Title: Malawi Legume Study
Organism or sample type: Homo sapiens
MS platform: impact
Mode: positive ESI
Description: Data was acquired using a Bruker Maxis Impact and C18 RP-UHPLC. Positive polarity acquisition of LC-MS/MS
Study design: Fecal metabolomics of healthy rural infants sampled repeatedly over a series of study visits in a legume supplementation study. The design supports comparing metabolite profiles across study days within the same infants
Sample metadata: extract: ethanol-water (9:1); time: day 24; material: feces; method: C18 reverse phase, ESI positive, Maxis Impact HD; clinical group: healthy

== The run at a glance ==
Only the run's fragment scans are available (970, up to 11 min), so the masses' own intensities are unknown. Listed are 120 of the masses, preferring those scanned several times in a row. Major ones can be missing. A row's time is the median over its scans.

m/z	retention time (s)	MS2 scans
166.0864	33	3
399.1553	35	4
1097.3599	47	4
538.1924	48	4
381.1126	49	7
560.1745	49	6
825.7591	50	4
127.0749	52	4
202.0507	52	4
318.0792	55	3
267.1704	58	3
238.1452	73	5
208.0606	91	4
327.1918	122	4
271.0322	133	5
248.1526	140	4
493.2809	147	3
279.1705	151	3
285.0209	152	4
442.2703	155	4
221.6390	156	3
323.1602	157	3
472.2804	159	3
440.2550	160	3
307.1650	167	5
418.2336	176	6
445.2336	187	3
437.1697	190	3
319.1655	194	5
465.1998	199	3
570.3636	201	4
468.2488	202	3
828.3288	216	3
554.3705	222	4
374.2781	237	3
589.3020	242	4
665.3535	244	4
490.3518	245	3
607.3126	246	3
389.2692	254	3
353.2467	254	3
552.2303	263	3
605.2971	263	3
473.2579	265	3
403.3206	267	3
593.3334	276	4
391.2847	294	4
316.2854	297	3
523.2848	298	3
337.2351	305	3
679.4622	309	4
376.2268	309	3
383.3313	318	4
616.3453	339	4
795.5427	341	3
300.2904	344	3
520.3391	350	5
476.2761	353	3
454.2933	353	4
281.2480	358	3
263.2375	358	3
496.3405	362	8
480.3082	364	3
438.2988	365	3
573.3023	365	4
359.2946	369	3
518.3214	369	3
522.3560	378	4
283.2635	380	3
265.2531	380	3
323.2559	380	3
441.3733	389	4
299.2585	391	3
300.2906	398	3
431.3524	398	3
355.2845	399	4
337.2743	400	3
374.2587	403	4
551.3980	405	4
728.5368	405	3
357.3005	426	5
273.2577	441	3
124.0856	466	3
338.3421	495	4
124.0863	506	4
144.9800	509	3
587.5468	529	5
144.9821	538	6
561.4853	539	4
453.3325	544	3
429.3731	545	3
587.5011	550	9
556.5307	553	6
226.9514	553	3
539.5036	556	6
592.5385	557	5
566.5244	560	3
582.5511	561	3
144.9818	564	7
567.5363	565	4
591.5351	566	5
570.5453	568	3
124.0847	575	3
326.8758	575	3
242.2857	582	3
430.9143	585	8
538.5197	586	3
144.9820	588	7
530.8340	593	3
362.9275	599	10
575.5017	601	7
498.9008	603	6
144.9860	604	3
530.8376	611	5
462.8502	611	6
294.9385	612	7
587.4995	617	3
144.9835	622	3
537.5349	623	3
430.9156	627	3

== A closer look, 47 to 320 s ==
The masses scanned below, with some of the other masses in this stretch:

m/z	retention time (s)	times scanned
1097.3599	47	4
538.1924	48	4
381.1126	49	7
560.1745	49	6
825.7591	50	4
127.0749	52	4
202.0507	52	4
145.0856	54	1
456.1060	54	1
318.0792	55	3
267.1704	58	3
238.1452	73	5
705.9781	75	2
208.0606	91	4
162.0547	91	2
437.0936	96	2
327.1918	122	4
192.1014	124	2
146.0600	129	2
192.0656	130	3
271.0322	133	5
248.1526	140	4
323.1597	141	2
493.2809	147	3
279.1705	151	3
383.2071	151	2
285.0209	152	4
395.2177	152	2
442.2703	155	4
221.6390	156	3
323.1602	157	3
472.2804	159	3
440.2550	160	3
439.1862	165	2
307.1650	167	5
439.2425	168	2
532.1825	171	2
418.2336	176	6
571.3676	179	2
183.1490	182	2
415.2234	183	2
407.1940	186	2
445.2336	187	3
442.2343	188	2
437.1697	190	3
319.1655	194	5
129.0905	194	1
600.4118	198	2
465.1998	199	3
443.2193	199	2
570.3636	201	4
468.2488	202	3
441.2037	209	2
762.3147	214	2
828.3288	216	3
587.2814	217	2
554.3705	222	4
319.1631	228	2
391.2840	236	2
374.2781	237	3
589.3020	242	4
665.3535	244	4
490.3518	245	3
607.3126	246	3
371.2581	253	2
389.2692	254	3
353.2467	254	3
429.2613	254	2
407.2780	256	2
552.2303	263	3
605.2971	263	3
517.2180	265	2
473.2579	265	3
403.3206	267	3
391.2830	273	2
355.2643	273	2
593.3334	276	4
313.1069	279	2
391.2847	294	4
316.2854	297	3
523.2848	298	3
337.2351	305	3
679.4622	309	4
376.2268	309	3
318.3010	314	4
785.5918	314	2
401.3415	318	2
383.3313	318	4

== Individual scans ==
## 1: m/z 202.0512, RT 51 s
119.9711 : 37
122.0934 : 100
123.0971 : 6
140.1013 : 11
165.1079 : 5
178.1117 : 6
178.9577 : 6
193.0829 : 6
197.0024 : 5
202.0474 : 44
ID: Likely Cyclamate, O=S(=O)(O)NC1CCCCC1 (C6H13NO3S, [M+Na]+). Confidence 0.73. Class: Organic sulfuric acids and derivatives. This scan alone may not settle the call.
Peaks:
- 122.0934 C6H13NNa+ (SO3 lost)
Possible structures for C6H13NO3S [M+Na]+ (probability):
- 0.73 Cyclamate, O=S(=O)(O)NC1CCCCC1
- 0.27 not listed

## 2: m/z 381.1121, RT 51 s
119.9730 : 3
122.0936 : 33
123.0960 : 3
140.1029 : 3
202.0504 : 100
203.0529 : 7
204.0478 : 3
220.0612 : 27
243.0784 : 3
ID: Comes out with scan 1, and together they fit one molecule, C6H13NO3S, as [M+Na]+ there and [2M+Na]+ here. The ion is then C12H26N2NaO6S2+.

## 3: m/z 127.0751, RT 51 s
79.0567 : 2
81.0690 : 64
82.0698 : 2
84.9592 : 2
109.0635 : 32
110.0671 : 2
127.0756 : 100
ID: Mass differences fit H2O to 109.0635, CH2O2 to 81.0690. No formula scored well. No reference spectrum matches.

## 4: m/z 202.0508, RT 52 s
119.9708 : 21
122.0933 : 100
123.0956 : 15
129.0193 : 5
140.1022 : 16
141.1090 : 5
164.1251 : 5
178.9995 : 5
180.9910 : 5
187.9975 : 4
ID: Likely Cyclamate, O=S(=O)(O)NC1CCCCC1 (C6H13NO3S, [M+Na]+). Confidence 0.73. Class: Organic sulfuric acids and derivatives. This scan alone may not settle the call.
Peaks:
- 122.0933 C6H13NNa+ (SO3 lost)
Possible structures for C6H13NO3S [M+Na]+ (probability):
- 0.73 Cyclamate, O=S(=O)(O)NC1CCCCC1
- 0.27 not listed

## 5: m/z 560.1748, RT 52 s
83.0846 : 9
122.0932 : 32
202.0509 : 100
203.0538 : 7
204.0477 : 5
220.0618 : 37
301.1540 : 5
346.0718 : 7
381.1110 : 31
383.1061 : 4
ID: Low-mass fragments fit 83.0846 C6H11+. Formula candidates: C25H31NNaO12+ 0.16. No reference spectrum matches.

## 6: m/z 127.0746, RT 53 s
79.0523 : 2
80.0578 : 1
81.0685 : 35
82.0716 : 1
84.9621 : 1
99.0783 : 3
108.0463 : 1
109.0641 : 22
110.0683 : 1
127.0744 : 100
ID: Ion formula probably C7H11O2+. This scan alone may not settle the call.

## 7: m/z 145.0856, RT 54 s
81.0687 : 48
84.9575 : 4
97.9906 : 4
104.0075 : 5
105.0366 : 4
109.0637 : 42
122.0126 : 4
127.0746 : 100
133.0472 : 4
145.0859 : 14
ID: C7H13O3+; most likely C7H12O3 as [M+H]+. No structure assigned. Confidence 0.94.
Peaks:
- 81.0687 C6H9+ (CH2O2 + H2O lost)
- 109.0637 C7H9O+ (2 H2O lost)
- 127.0746 C7H11O2+ (H2O lost)
- 145.0859 C7H13O3+ (precursor)

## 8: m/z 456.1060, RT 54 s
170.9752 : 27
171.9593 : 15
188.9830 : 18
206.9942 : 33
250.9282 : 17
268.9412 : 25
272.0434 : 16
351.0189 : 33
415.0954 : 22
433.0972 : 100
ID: No formula scored well. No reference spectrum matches.

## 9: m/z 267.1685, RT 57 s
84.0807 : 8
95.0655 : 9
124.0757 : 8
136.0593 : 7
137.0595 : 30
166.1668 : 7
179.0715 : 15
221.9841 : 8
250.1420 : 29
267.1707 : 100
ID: Ion formula C14H23N2O3+; adduct and structure open. This scan alone may not settle the call.

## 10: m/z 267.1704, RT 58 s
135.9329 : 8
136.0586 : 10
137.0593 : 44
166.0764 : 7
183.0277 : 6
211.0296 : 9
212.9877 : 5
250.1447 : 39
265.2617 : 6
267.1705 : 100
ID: C14H23N2O3+; most likely C14H22N2O3 as [M+H]+. No structure assigned. Confidence 0.85.
Peaks:
- 137.0593 C8H9O2+
- 250.1447 C14H20NO3+ (NH3 lost)
- 267.1705 C14H23N2O3+ (precursor)
Possible structures for C14H22N2O3 [M+H]+ (probability):
- 0.18 COc1cc(CCC(=O)NCCCCN)ccc1O
- 0.82 not listed

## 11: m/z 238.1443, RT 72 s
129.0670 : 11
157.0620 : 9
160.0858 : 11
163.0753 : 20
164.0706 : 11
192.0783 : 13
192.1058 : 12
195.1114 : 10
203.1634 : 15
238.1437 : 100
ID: Ion formula probably C13H20NO3+.

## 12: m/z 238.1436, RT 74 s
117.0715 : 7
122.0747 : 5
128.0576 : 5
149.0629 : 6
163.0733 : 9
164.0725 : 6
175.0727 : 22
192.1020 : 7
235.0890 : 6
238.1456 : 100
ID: Mass differences fit C2H6O to 192.1020. No formula scored well. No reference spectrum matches.

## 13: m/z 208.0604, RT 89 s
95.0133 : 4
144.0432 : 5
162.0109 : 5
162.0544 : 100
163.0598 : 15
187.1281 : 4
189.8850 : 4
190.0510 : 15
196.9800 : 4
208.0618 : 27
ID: C10H10NO4+; most likely C10H9NO4 as [M+H]+. No structure assigned. This scan alone may not settle the call. Confidence 0.91.
Peaks:
- 144.0432 C9H6NO+ (CH2O2 + H2O lost)
- 162.0544 C9H8NO2+ (CH2O2 lost)
- 190.0510 C10H8NO3+ (H2O lost)
- 208.0618 C10H10NO4+ (precursor)

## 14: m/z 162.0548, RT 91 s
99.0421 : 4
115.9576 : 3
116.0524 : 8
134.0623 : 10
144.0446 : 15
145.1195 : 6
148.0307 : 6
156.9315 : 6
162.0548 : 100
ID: Ion formula probably C9H8NO2+. This scan alone may not settle the call.

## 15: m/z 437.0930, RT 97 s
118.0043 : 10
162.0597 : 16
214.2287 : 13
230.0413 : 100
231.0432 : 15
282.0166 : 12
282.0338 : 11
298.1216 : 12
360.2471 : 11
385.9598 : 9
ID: Ion formula probably C20H18N2NaO8+. This scan alone may not settle the call. Confidence 0.74.
Peaks:
- 230.0413 C10H9NNaO4+

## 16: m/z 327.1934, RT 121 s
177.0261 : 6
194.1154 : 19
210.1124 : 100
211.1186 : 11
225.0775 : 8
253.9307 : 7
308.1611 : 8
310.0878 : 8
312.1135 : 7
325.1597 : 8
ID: Ion formula probably C16H27N2O5+. This scan alone may not settle the call. Confidence 0.69.
Peaks:
- 210.1124 C11H16NO3+
- 225.0775 C11H13O5+

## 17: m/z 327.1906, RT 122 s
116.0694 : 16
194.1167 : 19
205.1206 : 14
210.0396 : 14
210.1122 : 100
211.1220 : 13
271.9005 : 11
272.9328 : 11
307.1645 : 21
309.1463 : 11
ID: Ion formula probably C16H27N2O5+. This scan alone may not settle the call. Confidence 0.70.
Peaks:
- 194.1167 C11H16NO2+
- 210.1122 C11H16NO3+
- 211.1220 C14H15N2+

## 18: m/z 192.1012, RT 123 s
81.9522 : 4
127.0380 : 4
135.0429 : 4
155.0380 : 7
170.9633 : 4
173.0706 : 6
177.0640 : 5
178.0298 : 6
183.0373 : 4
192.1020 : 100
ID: Ion formula C11H14NO2+; adduct and structure open. This scan alone may not settle the call.

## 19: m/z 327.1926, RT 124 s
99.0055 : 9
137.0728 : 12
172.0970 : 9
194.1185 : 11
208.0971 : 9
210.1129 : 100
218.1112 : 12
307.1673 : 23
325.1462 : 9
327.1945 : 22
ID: Ion formula probably C16H27N2O5+. This scan alone may not settle the call. Confidence 0.71.
Peaks:
- 172.0970 C8H14NO3+
- 194.1185 C11H16NO2+
- 208.0971 C11H14NO3+
- 210.1129 C11H16NO3+
- 327.1945 C16H27N2O5+ (precursor)

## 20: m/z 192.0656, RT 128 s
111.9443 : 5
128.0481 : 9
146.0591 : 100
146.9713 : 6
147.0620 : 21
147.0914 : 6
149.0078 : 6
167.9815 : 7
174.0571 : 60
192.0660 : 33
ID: [M+H]+ of C10H9NO3; best candidate, uncertain: (2-oxo-2,3-dihydro-1H-indol-3-yl)acetic acid, O=C(O)CC1C(O)=Nc2ccccc21. This scan alone may not settle the call. Confidence 0.57.
Peaks:
- 146.0591 C9H8NO+ (CH2O2 lost)
- 192.0660 C10H10NO3+ (precursor)
Possible structures for C10H9NO3 [M+H]+ (probability):
- 0.57 (2-oxo-2,3-dihydro-1H-indol-3-yl)acetic acid, O=C(O)CC1C(O)=Nc2ccccc21
- 0.04 5-hydroxyindole-3-acetic acid, O=C(O)Cc1c[nH]c2ccc(O)cc12
- 0.39 not listed

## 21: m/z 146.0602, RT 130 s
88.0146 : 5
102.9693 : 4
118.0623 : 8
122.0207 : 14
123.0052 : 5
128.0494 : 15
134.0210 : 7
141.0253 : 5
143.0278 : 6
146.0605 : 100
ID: Ion formula C9H8NO+; adduct and structure open. May be an in-source fragment.

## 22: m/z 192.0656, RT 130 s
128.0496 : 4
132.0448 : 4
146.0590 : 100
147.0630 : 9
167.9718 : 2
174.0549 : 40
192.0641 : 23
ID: Likely (2-oxo-2,3-dihydro-1H-indol-3-yl)acetic acid, O=C(O)CC1C(O)=Nc2ccccc21 (C10H9NO3, [M+H]+). Confidence 0.78. Class: Indoles and derivatives.
Peaks:
- 128.0496 C9H6N+ (CH2O2 + H2O lost)
- 132.0448 C8H6NO+ from *C1C(O)=Nc2ccccc21
- 146.0590 C9H8NO+ (CH2O2 lost)
- 174.0549 C10H8NO2+ (H2O lost)
- 192.0641 C10H10NO3+ (precursor)
Possible structures for C10H9NO3 [M+H]+ (probability):
- 0.78 (2-oxo-2,3-dihydro-1H-indol-3-yl)acetic acid, O=C(O)CC1C(O)=Nc2ccccc21
- 0.03 4-hydroxy-1,2-dihydroquinoline-2-carboxylic acid, O=C(O)C1C=C(O)c2ccccc2N1
- 0.19 not listed

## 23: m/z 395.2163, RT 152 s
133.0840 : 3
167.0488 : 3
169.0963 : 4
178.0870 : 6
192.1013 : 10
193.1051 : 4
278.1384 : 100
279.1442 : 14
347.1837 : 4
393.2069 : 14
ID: No formula scored well. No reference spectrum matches.

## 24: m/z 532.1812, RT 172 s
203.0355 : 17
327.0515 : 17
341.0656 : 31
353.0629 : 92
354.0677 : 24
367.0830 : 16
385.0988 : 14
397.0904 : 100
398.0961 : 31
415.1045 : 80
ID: Ion formula probably C26H30NO11+. Confidence 0.59.
Peaks:
- 203.0355 C11H7O4+
- 327.0515 C17H11O7+
- 341.0656 C18H13O7+
- 353.0629 C19H13O7+
- 367.0830 C20H15O7+
- 397.0904 C21H17O8+
- 415.1045 C21H19O9+

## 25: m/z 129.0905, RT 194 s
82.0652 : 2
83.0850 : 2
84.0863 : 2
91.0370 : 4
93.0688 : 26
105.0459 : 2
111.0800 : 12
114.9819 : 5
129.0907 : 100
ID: C7H13O2+; most likely C7H12O2 as [M+H]+. No structure assigned. Confidence 0.91.
Peaks:
- 83.0850 C6H11+ (CH2O2 lost)
- 93.0688 C7H9+ (2 H2O lost)
- 111.0800 C7H11O+ (H2O lost)
- 129.0907 C7H13O2+ (precursor)
Possible structures for C7H12O2 [M+H]+ (probability):
- 0.16 Cyclohexanecarboxylic acid, O=C(O)C1CCCCC1
- 0.03 Heptan-2,5-dione, CCC(=O)CCC(C)=O
- 0.81 not listed

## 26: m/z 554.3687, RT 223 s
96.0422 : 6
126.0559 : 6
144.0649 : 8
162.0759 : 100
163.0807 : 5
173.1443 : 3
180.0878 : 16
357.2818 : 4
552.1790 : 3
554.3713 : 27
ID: C30H52NO8+; most likely C30H51NO8 as [M+H]+. No structure assigned. Confidence 0.92. Class: Steroids and steroid derivatives.
Peaks:
- 126.0559 C6H8NO2+
- 144.0649 C6H10NO3+
- 162.0759 C6H12NO4+
- 180.0878 C6H14NO5+
- 554.3713 C30H52NO8+ (precursor)
Possible structures for C30H51NO8 [M+H]+ (probability):
- 0.17 CC(CCC(=O)O)C1CCC2C3C(OC4OC(CO)C(O)C(O)C4N)CC4CC(O)CCC4(C)C3CCC12C (in silico)
- 0.03 CC(CCC(=O)O)C1CCC2C3C(O)CC4CC(OC5OC(CO)C(O)C(O)C5N)CCC4(C)C3CCC12C (in silico)
- 0.80 not listed

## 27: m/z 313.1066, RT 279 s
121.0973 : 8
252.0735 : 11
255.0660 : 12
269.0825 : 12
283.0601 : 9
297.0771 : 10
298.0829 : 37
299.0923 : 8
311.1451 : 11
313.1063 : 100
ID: C18H17O5+; most likely C18H16O5 as [M+H]+. No structure assigned.

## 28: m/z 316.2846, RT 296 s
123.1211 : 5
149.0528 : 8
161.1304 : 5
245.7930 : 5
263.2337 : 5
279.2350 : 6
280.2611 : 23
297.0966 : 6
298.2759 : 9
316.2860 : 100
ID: Ion formula C18H38NO3+; adduct and structure open.

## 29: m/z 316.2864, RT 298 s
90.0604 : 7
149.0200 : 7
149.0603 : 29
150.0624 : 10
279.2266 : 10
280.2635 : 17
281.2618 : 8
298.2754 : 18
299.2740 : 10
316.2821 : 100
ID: Ion formula probably C18H38NO3+.

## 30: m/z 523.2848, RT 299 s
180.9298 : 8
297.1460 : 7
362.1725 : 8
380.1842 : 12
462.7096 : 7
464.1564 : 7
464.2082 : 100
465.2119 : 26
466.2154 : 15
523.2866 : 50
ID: Mass differences fit C3H9N to 464.2082. No formula scored well. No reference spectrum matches.

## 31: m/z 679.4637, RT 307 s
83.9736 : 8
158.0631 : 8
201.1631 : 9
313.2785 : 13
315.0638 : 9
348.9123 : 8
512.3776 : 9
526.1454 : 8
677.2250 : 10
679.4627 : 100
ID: Ion formula probably C33H68NaO12+. This ion alone may not settle the call.

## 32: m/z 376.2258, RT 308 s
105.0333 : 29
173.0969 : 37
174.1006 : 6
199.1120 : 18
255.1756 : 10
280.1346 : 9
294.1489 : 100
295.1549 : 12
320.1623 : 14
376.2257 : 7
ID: Ion formula probably C25H30NO2+. This scan alone may not settle the call. Confidence 0.86.
Peaks:
- 105.0333 C7H5O+
- 173.0969 C12H13O+
- 199.1120 C14H15O+
- 255.1756 C18H23O+
- 280.1346 C18H18NO2+ (C7H12 lost)
- 294.1489 C19H20NO2+ (C6H10 lost)
- 320.1623 C21H22NO2+ (C4H8 lost)
- 376.2257 C25H30NO2+ (precursor)

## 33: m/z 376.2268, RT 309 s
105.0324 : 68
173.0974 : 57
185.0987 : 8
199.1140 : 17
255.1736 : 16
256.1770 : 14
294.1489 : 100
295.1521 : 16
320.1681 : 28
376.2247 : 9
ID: Ion formula probably C25H30NO2+. Confidence 0.89.
Peaks:
- 105.0324 C7H5O+
- 173.0974 C12H13O+
- 255.1736 C18H23O+
- 294.1489 C19H20NO2+ (C6H10 lost)
- 376.2247 C25H30NO2+ (precursor)

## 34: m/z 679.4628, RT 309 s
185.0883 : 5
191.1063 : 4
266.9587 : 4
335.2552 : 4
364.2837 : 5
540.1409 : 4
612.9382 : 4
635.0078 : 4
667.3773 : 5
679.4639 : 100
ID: Ion formula probably C33H68NaO12+. This ion alone may not settle the call.

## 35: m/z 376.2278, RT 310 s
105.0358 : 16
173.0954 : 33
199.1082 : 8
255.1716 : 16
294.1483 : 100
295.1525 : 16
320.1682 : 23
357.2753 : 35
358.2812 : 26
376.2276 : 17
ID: C25H30NO2+; most likely C25H29NO2 as [M+H]+. No structure assigned. Confidence 0.76.
Peaks:
- 173.0954 C12H13O+
- 294.1483 C19H20NO2+ (C6H10 lost)
- 376.2276 C25H30NO2+ (precursor)

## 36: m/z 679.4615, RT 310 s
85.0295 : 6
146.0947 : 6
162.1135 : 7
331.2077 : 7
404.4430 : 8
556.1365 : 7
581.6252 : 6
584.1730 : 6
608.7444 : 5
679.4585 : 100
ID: Ion formula probably C33H68NaO12+. This ion alone may not settle the call.

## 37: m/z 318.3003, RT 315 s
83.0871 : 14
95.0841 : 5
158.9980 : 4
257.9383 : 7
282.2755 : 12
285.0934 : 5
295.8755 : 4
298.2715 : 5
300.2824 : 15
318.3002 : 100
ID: Ion formula probably C18H40NO3+.

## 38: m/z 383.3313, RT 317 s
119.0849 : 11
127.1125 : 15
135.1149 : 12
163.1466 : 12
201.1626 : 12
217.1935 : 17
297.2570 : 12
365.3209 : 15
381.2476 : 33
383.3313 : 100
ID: Ion formula C27H43O+; adduct and structure open.

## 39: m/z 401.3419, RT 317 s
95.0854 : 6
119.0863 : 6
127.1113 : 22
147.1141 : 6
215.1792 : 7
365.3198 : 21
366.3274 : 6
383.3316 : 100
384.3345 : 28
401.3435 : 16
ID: [M+H]+ of C27H44O2; a weak lead is 24-oxocholesterol (LMST01010133), CC(C)C(=O)CCC(C)C1CCC2C3CC=C4CC(O)CCC4(C)C3CCC12C or something close to it. Confidence 0.57. Class: Steroids and steroid derivatives.
Peaks:
- 95.0854 C7H11+
- 119.0863 C9H11+
- 127.1113 C8H15O+
- 215.1792 C16H23+
- 365.3198 C27H41+ (2 H2O lost)
- 383.3316 C27H43O+ (H2O lost)
- 401.3435 C27H45O2+ (precursor)
Possible structures for C27H44O2 [M+H]+ (probability):
- 0.26 24-oxocholesterol (LMST01010133), CC(C)C(=O)CCC(C)C1CCC2C3CC=C4CC(O)CCC4(C)C3CCC12C
- 0.74 not listed

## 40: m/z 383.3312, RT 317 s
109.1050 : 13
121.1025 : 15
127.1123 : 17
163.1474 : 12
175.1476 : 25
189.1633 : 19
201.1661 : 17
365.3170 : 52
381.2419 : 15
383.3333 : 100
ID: Ion formula C27H43O+; adduct and structure open.

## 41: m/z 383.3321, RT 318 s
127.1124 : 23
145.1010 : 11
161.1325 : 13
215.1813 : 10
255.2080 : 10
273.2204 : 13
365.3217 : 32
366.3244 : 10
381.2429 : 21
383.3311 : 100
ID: Ion formula C27H43O+; adduct and structure open.

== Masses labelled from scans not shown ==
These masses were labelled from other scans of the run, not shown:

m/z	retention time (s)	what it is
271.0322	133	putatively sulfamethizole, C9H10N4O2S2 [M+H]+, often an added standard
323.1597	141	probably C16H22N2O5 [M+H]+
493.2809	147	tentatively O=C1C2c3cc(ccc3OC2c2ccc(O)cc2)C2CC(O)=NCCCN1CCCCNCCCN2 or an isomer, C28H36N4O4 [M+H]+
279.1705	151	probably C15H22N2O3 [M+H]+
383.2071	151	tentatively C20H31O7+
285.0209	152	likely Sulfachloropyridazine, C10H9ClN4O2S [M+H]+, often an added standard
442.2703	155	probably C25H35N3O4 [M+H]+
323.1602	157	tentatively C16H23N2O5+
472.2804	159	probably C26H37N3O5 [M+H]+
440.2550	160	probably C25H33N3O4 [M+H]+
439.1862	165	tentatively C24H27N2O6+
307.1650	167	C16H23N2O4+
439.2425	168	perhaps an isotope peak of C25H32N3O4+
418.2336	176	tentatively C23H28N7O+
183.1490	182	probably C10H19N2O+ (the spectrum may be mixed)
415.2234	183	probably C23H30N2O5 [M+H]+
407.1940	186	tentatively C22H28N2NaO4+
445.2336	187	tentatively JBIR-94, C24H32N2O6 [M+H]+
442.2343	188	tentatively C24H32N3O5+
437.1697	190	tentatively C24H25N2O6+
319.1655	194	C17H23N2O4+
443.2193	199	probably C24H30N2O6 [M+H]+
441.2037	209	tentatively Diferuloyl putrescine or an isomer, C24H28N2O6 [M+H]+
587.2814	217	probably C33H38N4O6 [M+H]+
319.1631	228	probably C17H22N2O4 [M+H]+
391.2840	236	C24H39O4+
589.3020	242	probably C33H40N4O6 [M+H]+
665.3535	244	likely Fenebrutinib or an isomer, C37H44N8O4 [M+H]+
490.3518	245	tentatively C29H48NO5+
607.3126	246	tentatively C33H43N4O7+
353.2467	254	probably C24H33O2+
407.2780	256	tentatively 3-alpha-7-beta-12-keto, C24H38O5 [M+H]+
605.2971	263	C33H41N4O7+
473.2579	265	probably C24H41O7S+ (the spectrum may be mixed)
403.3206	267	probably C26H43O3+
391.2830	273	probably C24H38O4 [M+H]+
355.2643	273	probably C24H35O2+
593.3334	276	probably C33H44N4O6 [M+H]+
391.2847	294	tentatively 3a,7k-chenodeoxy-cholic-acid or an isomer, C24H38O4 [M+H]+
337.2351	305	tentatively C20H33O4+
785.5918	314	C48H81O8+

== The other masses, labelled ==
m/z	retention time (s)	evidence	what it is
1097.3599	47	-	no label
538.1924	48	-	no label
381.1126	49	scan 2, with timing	probably [2M+Na]+ of the molecule that gives 202.0507 (likely Cyclamate)
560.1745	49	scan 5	no label
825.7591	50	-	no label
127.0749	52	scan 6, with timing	probably [M+H-H2O]+ of the molecule that gives 145.0856 (C7H12O3)
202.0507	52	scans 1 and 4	likely Cyclamate, C6H13NO3S [M+Na]+
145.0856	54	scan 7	probably C7H12O3 [M+H]+
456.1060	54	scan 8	no label
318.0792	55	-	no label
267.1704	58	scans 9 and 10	probably C14H22N2O3 [M+H]+
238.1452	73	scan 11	tentatively C13H20NO3+
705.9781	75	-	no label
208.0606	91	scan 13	probably C10H9NO4 [M+H]+
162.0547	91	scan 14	tentatively C9H8NO2+
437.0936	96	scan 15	tentatively C20H18N2NaO8+
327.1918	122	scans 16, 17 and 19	tentatively C16H27N2O5+
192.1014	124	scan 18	probably C11H14NO2+
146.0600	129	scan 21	probably C9H8NO+
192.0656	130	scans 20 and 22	likely (2-oxo-2,3-dihydro-1H-indol-3-yl)acetic acid, C10H9NO3 [M+H]+
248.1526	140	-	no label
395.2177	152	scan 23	no label
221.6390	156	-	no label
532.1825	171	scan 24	tentatively C26H30NO11+
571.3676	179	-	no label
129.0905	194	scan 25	probably C7H12O2 [M+H]+
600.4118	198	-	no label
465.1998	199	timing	probably [M+Na]+ of the molecule that gives 443.2193 (C24H30N2O6)
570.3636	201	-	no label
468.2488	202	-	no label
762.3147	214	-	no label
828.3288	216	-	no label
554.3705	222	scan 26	probably C30H51NO8 [M+H]+
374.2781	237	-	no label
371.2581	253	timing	probably [M+H-2H2O]+ of the molecule that gives 407.2780 (tentatively 3-alpha-7-beta-12-keto)
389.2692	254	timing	probably [M+H-H2O]+ of the molecule that gives 407.2780 (tentatively 3-alpha-7-beta-12-keto)
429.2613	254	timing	probably [M+Na]+ of the molecule that gives 407.2780 (tentatively 3-alpha-7-beta-12-keto)
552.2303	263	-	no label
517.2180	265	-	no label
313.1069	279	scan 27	probably C18H16O5 [M+H]+
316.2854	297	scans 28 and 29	probably C18H38NO3+
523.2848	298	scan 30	no label
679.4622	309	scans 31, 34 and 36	tentatively C33H68NaO12+
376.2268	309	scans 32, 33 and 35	probably C25H29NO2 [M+H]+
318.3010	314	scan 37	tentatively C18H40NO3+
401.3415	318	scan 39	tentatively 24-oxocholesterol (LMST01010133) or an isomer, C27H44O2 [M+H]+
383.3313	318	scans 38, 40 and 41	probably C27H43O+

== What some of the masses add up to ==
- At 52 s, 2 masses probably come from one molecule, likely Cyclamate (C6H13NO3S): 202.0507 [M+Na]+ and 381.1126 [2M+Na]+.
- At 54 s, 2 masses probably come from one molecule, C7H12O3: 145.0856 [M+H]+ and 127.0749 [M+H-H2O]+.
- At 199 s, 2 masses probably come from one molecule, C24H30N2O6: 443.2193 [M+H]+ and 465.1998 [M+Na]+.
- At 256 s, 4 masses probably come from one molecule, tentatively 3-alpha-7-beta-12-keto (C24H38O5): 407.2780 [M+H]+, 429.2613 [M+Na]+, 389.2692 [M+H-H2O]+ and 371.2581 [M+H-2H2O]+.